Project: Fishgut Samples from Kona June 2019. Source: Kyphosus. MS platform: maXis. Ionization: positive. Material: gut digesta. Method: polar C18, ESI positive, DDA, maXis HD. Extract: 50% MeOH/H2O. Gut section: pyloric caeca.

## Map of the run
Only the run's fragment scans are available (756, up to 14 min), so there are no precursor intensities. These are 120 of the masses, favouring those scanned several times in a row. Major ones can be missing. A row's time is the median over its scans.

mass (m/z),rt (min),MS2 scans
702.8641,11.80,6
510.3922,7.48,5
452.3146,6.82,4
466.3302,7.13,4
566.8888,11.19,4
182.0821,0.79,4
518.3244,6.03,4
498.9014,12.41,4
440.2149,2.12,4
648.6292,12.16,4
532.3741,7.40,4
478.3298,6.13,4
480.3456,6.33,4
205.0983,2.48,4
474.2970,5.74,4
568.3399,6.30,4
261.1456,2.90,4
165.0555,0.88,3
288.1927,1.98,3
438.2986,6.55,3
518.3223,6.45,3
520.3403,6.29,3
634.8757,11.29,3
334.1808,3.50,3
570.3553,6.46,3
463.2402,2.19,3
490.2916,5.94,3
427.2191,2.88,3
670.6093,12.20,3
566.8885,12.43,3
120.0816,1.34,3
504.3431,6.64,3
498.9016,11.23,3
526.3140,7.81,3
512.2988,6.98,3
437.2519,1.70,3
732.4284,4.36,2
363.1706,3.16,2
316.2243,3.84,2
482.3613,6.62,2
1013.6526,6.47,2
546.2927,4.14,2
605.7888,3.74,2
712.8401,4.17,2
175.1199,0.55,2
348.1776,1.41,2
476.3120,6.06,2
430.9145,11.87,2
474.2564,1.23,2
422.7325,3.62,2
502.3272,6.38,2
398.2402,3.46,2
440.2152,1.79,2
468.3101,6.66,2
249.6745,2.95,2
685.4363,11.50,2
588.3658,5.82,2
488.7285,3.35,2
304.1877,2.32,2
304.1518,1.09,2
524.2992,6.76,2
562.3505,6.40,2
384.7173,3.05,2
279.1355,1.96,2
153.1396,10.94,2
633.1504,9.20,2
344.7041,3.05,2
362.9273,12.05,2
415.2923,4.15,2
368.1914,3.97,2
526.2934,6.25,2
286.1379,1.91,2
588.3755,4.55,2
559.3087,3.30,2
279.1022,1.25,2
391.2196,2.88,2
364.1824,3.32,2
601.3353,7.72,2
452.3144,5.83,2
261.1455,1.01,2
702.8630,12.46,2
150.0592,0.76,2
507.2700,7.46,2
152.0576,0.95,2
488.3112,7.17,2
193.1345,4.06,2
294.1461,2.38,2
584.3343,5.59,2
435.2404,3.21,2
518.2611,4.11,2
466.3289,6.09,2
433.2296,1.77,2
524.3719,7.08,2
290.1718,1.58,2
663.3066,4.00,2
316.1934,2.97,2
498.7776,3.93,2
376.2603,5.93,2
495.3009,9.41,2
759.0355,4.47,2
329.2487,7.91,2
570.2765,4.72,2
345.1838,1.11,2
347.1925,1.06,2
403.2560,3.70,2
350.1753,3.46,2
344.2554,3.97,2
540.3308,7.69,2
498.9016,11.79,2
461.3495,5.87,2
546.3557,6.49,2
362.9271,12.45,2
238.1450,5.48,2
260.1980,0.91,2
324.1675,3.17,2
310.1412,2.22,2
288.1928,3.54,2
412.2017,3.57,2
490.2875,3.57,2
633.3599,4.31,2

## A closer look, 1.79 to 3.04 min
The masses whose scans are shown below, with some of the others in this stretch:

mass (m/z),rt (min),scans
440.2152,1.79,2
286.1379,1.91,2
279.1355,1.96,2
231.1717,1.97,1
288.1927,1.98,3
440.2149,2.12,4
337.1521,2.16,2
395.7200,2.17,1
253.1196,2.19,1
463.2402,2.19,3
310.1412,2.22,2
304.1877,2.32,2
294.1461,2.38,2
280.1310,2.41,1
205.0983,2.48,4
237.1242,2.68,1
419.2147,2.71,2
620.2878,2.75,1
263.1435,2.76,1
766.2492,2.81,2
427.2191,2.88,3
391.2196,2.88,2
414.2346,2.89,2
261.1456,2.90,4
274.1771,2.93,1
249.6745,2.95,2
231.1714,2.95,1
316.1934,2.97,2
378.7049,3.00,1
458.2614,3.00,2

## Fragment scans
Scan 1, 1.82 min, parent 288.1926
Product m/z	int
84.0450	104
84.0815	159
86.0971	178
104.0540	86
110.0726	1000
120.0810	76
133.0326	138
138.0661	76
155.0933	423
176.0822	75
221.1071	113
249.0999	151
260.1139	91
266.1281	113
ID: Best ion formula, uncertain: C13H26N3O4+. A better scan would help confirm this. (p = 0.66).
Annotated peaks: 138.0661 C6H8N3O+ | 110.0726 C5H8N3+ (loss of C8H18O4) | 86.0971 C5H12N+ | 84.0815 C5H10N+ | 84.0450 C4H6NO+

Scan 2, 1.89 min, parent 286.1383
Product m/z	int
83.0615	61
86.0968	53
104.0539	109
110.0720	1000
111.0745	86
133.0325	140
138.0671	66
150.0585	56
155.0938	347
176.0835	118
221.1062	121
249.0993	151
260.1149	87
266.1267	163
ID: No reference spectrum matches. No formula scored well. Small ions: 86.0968 C5H12N+, 83.0615 C4H7N2+.

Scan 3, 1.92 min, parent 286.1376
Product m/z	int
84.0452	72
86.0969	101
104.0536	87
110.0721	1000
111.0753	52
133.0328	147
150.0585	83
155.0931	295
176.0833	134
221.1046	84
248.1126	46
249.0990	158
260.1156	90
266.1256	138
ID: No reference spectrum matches. No formula scored well. Small ions: 155.0931 C6H11N4O+, 86.0969 C5H12N+, 84.0452 C4H6NO+.

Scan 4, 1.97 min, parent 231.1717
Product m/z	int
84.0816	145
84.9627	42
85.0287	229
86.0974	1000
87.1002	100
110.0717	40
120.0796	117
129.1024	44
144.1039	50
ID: Tentatively ValylIsoleucine, CCC(C)C(NC(=O)C(N)C(C)C)C(=O)O or a related isomer (C11H22N2O3, [M+H]+). (p = 0.61). Class: Carboxylic acids and derivatives.
Annotated peaks: 144.1039 C7H14NO2+ (loss of C4H9NO) | 86.0974 C5H12N+ (loss of C6H11NO3) | 85.0287 C4H5O2+ (loss of C7H18N2O) | 84.0816 C5H10N+ (loss of C6H13NO3)

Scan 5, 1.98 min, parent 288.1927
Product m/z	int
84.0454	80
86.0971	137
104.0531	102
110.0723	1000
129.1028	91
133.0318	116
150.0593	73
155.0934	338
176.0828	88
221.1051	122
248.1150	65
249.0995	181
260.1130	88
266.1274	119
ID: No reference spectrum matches. No formula scored well. Small ions: 86.0971 C5H12N+, 84.0454 C4H6NO+.

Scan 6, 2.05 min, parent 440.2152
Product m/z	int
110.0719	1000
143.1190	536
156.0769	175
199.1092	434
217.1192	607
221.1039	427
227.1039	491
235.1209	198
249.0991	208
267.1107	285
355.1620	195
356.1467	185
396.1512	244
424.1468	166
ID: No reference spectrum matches. No formula scored well.

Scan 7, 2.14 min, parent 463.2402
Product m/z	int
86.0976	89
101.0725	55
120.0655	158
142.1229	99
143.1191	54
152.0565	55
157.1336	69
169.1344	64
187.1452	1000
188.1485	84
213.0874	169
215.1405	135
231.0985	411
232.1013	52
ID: C19H35N4O9+; most likely C19H34N4O9 as [M+H]+. No structure assigned. (p = 0.98). Class: Polypeptides.
Annotated peaks: 231.0985 C9H15N2O5+ | 215.1405 C10H19N2O3+ | 213.0874 C9H13N2O4+ | 187.1452 C9H19N2O2+ | 169.1344 C9H17N2O+ | 157.1336 C8H17N2O+ | 152.0565 C4H10NO5+ | 143.1191 C7H15N2O+ | 142.1229 C8H16NO+ | 101.0725 C4H9N2O+ | 86.0976 C5H12N+
Candidates for C19H34N4O9 [M+H]+, with the chance of each: 0.07 CCC(C)C(NC(=O)C(N)C(C)O)C(=O)NC(CCC(=O)O)C(=O)NC(C(=O)O)C(C)O (in silico) | 0.06 CC(C)CC(NC(=O)C(N)C(C)O)C(=O)NC(CCC(=O)O)C(=O)NC(C(=O)O)C(C)O (in silico) | 0.87 something else

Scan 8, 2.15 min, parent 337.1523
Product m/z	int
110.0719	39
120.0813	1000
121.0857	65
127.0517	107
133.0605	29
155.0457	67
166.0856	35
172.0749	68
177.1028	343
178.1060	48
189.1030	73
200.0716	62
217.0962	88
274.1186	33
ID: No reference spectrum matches. No formula scored well. Small ions: 155.0457 C6H7N2O3+.

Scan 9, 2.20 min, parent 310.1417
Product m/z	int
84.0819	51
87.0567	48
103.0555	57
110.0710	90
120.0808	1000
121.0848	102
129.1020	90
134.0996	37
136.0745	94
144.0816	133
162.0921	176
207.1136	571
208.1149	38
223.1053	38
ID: Likely Ser-Phe-Gly, NC(CO)C(=O)NC(Cc1ccccc1)C(=O)NCC(=O)O or a close isomer (C14H19N3O5, [M+H]+). (p = 0.75). Class: Polypeptides.
Annotated peaks: 207.1136 C11H15N2O2+ (loss of C3H5NO3) | 162.0921 C10H12NO+ (loss of C4H8N2O4) | 144.0816 C10H10N+ (loss of C4H10N2O5) | 110.0710 C5H8N3+ | 103.0555 C8H7+ | 87.0567 C3H7N2O+ | 84.0819 C5H10N+

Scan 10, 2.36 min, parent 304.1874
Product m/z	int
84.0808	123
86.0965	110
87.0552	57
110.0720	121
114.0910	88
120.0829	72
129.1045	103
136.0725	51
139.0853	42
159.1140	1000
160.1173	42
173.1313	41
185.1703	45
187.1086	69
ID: C13H26N3O5+; most likely C13H25N3O5 as [M+H]+. No structure assigned. (p = 0.96).
Annotated peaks: 187.1086 C8H15N2O3+ (loss of C5H11NO2) | 159.1140 C7H15N2O2+ (loss of C6H11NO3) | 136.0725 C3H10N3O3+ (loss of C10H16O2) | 110.0720 C5H8N3+ (loss of C8H18O5) | 87.0552 C3H7N2O+ | 86.0965 C5H12N+ | 84.0808 C5H10N+
Candidates for C13H25N3O5 [M+H]+, with the chance of each: 0.38 Ser-Val-Val, CC(C)C(NC(=O)C(NC(=O)C(N)CO)C(C)C)C(=O)O | 0.62 something else

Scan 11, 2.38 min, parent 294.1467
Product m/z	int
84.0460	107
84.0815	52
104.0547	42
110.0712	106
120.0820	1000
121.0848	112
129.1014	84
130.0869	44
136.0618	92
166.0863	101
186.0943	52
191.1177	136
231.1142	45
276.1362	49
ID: Likely Gln-Phe, NC(=O)CCC(N)C(=O)NC(Cc1ccccc1)C(=O)O or a close isomer (C14H19N3O4, [M+H]+). (p = 0.72). Class: Carboxylic acids and derivatives.
Annotated peaks: 276.1362 C14H18N3O3+ (loss of H2O) | 231.1142 C13H15N2O2+ (loss of CH5NO2) | 166.0863 C9H12NO2+ (loss of C5H8N2O2) | 136.0618 C4H10NO4+ (loss of C10H10N2) | 130.0869 C6H12NO2+ (loss of C8H8N2O2) | 110.0712 C5H8N3+ (loss of C9H12O4) | 84.0815 C5H10N+

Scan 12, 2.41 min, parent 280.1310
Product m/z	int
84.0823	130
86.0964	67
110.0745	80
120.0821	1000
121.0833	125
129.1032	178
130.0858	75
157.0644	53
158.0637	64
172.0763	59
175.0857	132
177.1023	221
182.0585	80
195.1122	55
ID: Likely asparaginyl-phenylalanine, NC(=O)CC(N)C(=O)NC(Cc1ccccc1)C(=O)O or a close isomer (C13H17N3O4, [M+H]+). (p = 0.77). Class: Carboxylic acids and derivatives.
Annotated peaks: 177.1023 C10H13N2O+ (loss of C3H5NO3) | 172.0763 C11H10NO+ (loss of C2H8N2O3) | 86.0964 C5H12N+ (loss of C8H6N2O4) | 84.0823 C5H10N+ (loss of C8H8N2O4)
Candidates for C13H17N3O4 [M+H]+, with the chance of each: 0.34 asparaginyl-phenylalanine, NC(=O)CC(N)C(=O)NC(Cc1ccccc1)C(=O)O | 0.66 something else

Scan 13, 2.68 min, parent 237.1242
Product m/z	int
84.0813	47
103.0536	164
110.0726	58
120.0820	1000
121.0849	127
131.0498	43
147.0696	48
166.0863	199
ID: C12H17N2O3+; most likely C12H16N2O3 as [M+H]+. No structure assigned. (p = 0.97). Class: Carboxylic acids and derivatives.
Annotated peaks: 166.0863 C9H12NO2+ (loss of C3H5NO) | 131.0498 C9H7O+ (loss of C3H10N2O2) | 84.0813 C5H10N+ (loss of C7H7NO3)
Candidates for C12H16N2O3 [M+H]+, with the chance of each: 0.14 2-(ethylcarbamoylamino)-3-phenylpropanoic acid, CCNC(=O)NC(Cc1ccccc1)C(=O)O | 0.11 Ala-phe, CC(N)C(=O)NC(Cc1ccccc1)C(=O)O | 0.05 beta-Ala-Phe, NCCC(=O)NC(Cc1ccccc1)C(=O)O | 0.70 something else

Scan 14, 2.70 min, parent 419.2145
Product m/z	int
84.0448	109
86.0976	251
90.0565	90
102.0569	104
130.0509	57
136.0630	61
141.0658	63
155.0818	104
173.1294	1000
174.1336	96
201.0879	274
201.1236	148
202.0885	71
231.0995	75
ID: C17H31N4O8+; most likely C17H30N4O8 as [M+H]+. No structure assigned. (p = 0.96).
Annotated peaks: 231.0995 C9H15N2O5+ (loss of C8H16N2O3) | 201.1236 C9H17N2O3+ | 201.0879 C8H13N2O4+ | 173.1294 C8H17N2O2+ | 155.0818 C7H11N2O2+ | 141.0658 C6H9N2O2+ | 130.0509 C5H8NO3+ | 90.0565 C3H8NO2+ | 86.0976 C5H12N+ | 84.0448 C4H6NO+

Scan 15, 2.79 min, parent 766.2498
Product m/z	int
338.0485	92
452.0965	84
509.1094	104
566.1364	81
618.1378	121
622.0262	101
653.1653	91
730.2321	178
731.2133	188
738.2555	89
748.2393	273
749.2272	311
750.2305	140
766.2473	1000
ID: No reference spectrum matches. No formula scored well. Neutral losses: NH3 to 749.2272, CO to 738.2555, H2O + NH3 to 731.2133, 2 H2O to 730.2321.

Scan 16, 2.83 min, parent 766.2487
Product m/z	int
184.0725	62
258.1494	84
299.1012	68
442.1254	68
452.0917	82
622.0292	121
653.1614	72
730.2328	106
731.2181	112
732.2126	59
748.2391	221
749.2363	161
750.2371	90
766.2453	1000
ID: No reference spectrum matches. No formula scored well. Neutral losses: H2O to 748.2391, H2O + NH3 to 731.2181, 2 H2O to 730.2328.

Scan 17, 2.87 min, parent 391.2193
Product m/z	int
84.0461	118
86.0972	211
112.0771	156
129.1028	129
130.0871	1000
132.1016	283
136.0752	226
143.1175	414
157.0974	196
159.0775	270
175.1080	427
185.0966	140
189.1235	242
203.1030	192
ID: Best ion formula, uncertain: C16H31N4O7+. (p = 0.66).
Annotated peaks: 203.1030 C8H15N2O4+ (loss of C8H16N2O3) | 189.1235 C8H17N2O3+ | 185.0966 C13H13O+ | 175.1080 C7H15N2O3+ | 159.0775 C6H11N2O3+ | 157.0974 C7H13N2O2+ | 136.0752 C6H8N4+• | 130.0871 C6H12NO2+ | 112.0771 C6H10NO+ | 86.0972 C5H12N+
Candidates for C16H30N4O7 [M+H]+, with the chance of each: 0.08 CC(C)CC(NC(=O)CNC(=O)C(NC(=O)C(N)C(C)O)C(C)O)C(=O)O (in silico) | 0.05 CCC(C)C(NC(=O)CNC(=O)C(NC(=O)C(N)C(C)O)C(C)O)C(=O)O (in silico) | 0.87 something else

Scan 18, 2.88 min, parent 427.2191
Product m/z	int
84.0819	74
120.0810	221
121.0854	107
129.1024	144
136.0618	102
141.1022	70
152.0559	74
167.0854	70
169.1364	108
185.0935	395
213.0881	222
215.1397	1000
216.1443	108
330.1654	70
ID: C19H31N4O7+; most likely C19H30N4O7 as [M+H]+. No structure assigned. (p = 0.85).
Annotated peaks: 215.1397 C10H19N2O3+ | 213.0881 C9H13N2O4+ | 185.0935 C8H13N2O3+ | 152.0559 C4H10NO5+ | 141.1022 C7H13N2O+ | 136.0618 C4H10NO4+ | 84.0819 C5H10N+
Candidates for C19H30N4O7 [M+H]+, with the chance of each: 0.18 CC(C)C(NC(=O)C1CCCN1C(=O)C(CC(=O)O)NC(=O)C1CCCN1)C(=O)O (in silico) | 0.82 something else

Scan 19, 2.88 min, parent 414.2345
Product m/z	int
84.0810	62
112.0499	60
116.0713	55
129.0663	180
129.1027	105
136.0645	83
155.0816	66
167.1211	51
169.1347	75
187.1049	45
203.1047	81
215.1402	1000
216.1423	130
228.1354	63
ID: C18H32N5O6+; most likely C18H31N5O6 as [M+H]+. No structure assigned. (p = 0.78).
Annotated peaks: 228.1354 C10H18N3O3+ (loss of C8H14N2O3) | 215.1402 C10H19N2O3+ (loss of C8H13N3O3) | 203.1047 C8H15N2O4+ | 169.1347 C9H17N2O+ | 155.0816 C7H11N2O2+ | 129.0663 C5H9N2O2+ | 116.0713 C5H10NO2+ | 84.0810 C5H10N+
Candidates for C18H31N5O6 [M+H]+, with the chance of each: 0.08 CC(NC(=O)C(N)CCC(N)=O)C(=O)N1CCCC1C(=O)NC(C(=O)O)C(C)C (in silico) | 0.06 CC(N)C(=O)NC(CCC(N)=O)C(=O)N1CCCC1C(=O)NC(C(=O)O)C(C)C (in silico) | 0.86 something else

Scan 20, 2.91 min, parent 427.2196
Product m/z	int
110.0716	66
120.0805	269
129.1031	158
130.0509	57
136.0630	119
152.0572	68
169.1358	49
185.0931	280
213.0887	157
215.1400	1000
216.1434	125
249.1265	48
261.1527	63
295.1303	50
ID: C19H31N4O7+; most likely C19H30N4O7 as [M+H]+. No structure assigned. (p = 0.85).
Annotated peaks: 295.1303 C14H19N2O5+ (loss of C5H12N2O2) | 249.1265 C13H17N2O3+ (loss of C6H14N2O4) | 215.1400 C10H19N2O3+ | 213.0887 C9H13N2O4+ | 185.0931 C8H13N2O3+ | 152.0572 C4H10NO5+ | 136.0630 C7H8N2O+• | 130.0509 C5H8NO3+ | 110.0716 C5H8N3+
Candidates for C19H30N4O7 [M+H]+, with the chance of each: 0.18 CC(C)C(NC(=O)C1CCCN1C(=O)C(CC(=O)O)NC(=O)C1CCCN1)C(=O)O (in silico) | 0.82 something else

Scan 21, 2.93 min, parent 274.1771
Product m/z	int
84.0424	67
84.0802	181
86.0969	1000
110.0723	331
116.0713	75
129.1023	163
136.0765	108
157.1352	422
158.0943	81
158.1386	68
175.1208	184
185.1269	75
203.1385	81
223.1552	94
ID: C12H24N3O4+; most likely C12H23N3O4 as [M+H]+. No structure assigned. (p = 0.95). Class: Polypeptides.
Annotated peaks: 158.0943 C6H12N3O2+ (loss of C6H12O2) | 157.1352 C8H17N2O+ (loss of C4H7NO3) | 136.0765 C8H10NO+ | 116.0713 C5H10NO2+ (loss of C7H14N2O2) | 110.0723 C5H8N3+ (loss of C7H16O4) | 86.0969 C5H12N+ (loss of C7H12N2O4)
Candidates for C12H23N3O4 [M+H]+, with the chance of each: 0.15 Ile-Ala-Ala, CCC(C)C(N)C(=O)NC(C)C(=O)NC(C)C(=O)O | 0.11 Leu-Ala-Ala, CC(C)CC(N)C(=O)NC(C)C(=O)NC(C)C(=O)O | 0.74 something else

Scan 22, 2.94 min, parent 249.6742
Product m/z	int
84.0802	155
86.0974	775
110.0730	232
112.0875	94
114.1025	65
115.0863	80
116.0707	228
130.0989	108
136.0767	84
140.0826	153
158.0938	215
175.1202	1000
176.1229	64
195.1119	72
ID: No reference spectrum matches. No formula scored well.

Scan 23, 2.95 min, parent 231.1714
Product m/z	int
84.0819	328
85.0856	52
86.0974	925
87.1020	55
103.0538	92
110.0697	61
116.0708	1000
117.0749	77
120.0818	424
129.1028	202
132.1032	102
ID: C11H23N2O3+; most likely C11H22N2O3 as [M+H]+. No structure assigned. (p = 0.95). Class: Carboxylic acids and derivatives.
Annotated peaks: 132.1032 C6H14NO2+ (loss of C5H9NO) | 116.0708 C5H10NO2+ (loss of C6H13NO) | 86.0974 C5H12N+ (loss of C6H11NO3) | 84.0819 C5H10N+ (loss of C6H13NO3)

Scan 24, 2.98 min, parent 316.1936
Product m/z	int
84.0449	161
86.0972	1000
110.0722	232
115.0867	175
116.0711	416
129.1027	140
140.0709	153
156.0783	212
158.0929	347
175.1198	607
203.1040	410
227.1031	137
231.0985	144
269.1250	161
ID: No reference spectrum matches. No formula scored well. Small ions: 116.0711 C5H10NO2+, 115.0867 C5H11N2O+, 86.0972 C5H12N+, 84.0449 C4H6NO+. Often a marker: 86.0972 (leucine or isoleucine immonium), 84.0449 (glutamate or glutamine fragment); isomers are possible.

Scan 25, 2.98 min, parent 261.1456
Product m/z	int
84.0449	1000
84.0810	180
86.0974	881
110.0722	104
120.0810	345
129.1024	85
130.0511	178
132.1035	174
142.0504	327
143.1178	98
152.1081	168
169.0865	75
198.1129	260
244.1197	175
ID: Likely gamma-Glutamylleucine, CC(C)CC(NC(=O)CCC(N)C(=O)O)C(=O)O or a close isomer (C11H20N2O5, [M+H]+). (p = 0.89).
Annotated peaks: 244.1197 C11H18NO5+ (loss of NH3) | 198.1129 C10H16NO3+ (loss of CH5NO2) | 169.0865 C9H13O3+ (loss of C2H8N2O2) | 152.1081 C9H14NO+ (loss of C2H7NO4) | 143.1178 C7H15N2O+ (loss of C4H6O4) | 142.0504 C6H8NO3+ (loss of C5H13NO2) | 132.1035 C6H14NO2+ (loss of C5H7NO3) | 130.0511 C5H8NO3+ (loss of C6H13NO2) | 86.0974 C5H12N+ (loss of C6H9NO5) | 84.0810 C5H10N+ (loss of C6H11NO5) | 84.0449 C4H6NO+ (loss of C7H15NO4)
Candidates for C11H20N2O5 [M+H]+, with the chance of each: 0.46 gamma-Glutamylleucine, CC(C)CC(NC(=O)CCC(N)C(=O)O)C(=O)O | 0.05 gamma-Glu-Ile, CCC(C)C(NC(=O)CCC(N)C(=O)O)C(=O)O | 0.04 CC(C)CC(NC(CCC(N)=O)C(=O)O)C(=O)O | 0.03 Glu-Leu, CC(C)CC(NC(=O)C(N)CCC(=O)O)C(=O)O | 0.42 something else

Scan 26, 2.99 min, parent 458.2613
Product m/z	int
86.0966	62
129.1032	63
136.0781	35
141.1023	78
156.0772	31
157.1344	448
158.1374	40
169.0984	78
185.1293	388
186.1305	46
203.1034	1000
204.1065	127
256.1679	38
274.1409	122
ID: C20H36N5O7+; most likely C20H35N5O7 as [M+H]+. No structure assigned. (p = 0.95). Class: Polypeptides.
Annotated peaks: 274.1409 C11H20N3O5+ (loss of C9H16N2O2) | 203.1034 C8H15N2O4+ | 185.1293 C9H17N2O2+ | 169.0984 C8H13N2O2+ | 157.1344 C8H17N2O+ | 141.1023 C7H13N2O+ | 86.0966 C5H12N+
Candidates for C20H35N5O7 [M+H]+, with the chance of each: 0.12 CC(C)CC(NC(=O)C(C)N)C(=O)NC(C)C(=O)N1CCCC1C(=O)NC(CO)C(=O)O (in silico) | 0.04 CCC(C)C(NC(=O)C(C)N)C(=O)NC(C)C(=O)N1CCCC1C(=O)NC(CO)C(=O)O (in silico) | 0.84 something else

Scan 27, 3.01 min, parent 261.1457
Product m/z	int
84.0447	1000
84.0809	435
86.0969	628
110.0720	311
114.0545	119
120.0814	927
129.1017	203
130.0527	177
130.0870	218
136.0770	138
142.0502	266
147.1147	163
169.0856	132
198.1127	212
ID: Tentatively gamma-Glutamylleucine, CC(C)CC(NC(=O)CCC(N)C(=O)O)C(=O)O or a related isomer (C11H20N2O5, [M+H]+). (p = 0.65). Class: Carboxylic acids and derivatives.
Annotated peaks: 198.1127 C10H16NO3+ (loss of CH5NO2) | 147.1147 C6H15N2O2+ (loss of C5H6O3) | 142.0502 C6H8NO3+ (loss of C5H13NO2) | 136.0770 C8H10NO+ | 130.0870 C6H12NO2+ (loss of C5H9NO3) | 130.0527 C8H6N2+• | 86.0969 C5H12N+ (loss of C6H9NO5) | 84.0809 C5H10N+ (loss of C6H11NO5) | 84.0447 C4H6NO+ (loss of C7H15NO4)
Candidates for C11H20N2O5 [M+H]+, with the chance of each: 0.18 gamma-Glutamylleucine, CC(C)CC(NC(=O)CCC(N)C(=O)O)C(=O)O | 0.15 CC(C)CC(NC(CCC(N)=O)C(=O)O)C(=O)O | 0.04 gamma-Glu-Ile, CCC(C)C(NC(=O)CCC(N)C(=O)O)C(=O)O | 0.63 something else

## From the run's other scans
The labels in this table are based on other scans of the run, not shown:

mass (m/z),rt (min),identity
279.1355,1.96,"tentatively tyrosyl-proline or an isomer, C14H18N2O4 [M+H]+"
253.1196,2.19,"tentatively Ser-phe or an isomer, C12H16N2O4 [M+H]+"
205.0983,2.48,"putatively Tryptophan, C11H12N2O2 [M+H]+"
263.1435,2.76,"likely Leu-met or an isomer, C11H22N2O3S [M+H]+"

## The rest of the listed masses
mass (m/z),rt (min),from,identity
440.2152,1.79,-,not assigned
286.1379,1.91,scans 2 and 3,not assigned
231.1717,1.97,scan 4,"tentatively ValylIsoleucine or an isomer, C11H22N2O3 [M+H]+"
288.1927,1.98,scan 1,tentatively C13H26N3O4+
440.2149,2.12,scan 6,not assigned
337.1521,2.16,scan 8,not assigned
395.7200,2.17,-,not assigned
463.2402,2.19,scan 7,probably C19H34N4O9 [M+H]+
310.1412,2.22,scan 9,"likely Ser-Phe-Gly or an isomer, C14H19N3O5 [M+H]+"
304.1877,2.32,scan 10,probably C13H25N3O5 [M+H]+
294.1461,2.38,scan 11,"likely Gln-Phe or an isomer, C14H19N3O4 [M+H]+"
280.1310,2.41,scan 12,"likely asparaginyl-phenylalanine or an isomer, C13H17N3O4 [M+H]+"
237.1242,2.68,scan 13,probably C12H16N2O3 [M+H]+
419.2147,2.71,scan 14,probably C17H30N4O8 [M+H]+
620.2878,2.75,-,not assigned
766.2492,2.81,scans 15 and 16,not assigned
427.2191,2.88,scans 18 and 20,probably C19H30N4O7 [M+H]+
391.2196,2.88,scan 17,tentatively C16H31N4O7+
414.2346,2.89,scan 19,probably C18H31N5O6 [M+H]+
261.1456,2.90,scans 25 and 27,"likely gamma-Glutamylleucine or an isomer, C11H20N2O5 [M+H]+"
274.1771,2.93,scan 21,probably C12H23N3O4 [M+H]+
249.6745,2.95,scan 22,not assigned
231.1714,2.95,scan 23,probably C11H22N2O3 [M+H]+
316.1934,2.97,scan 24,not assigned
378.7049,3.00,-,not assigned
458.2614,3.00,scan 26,probably C20H35N5O7 [M+H]+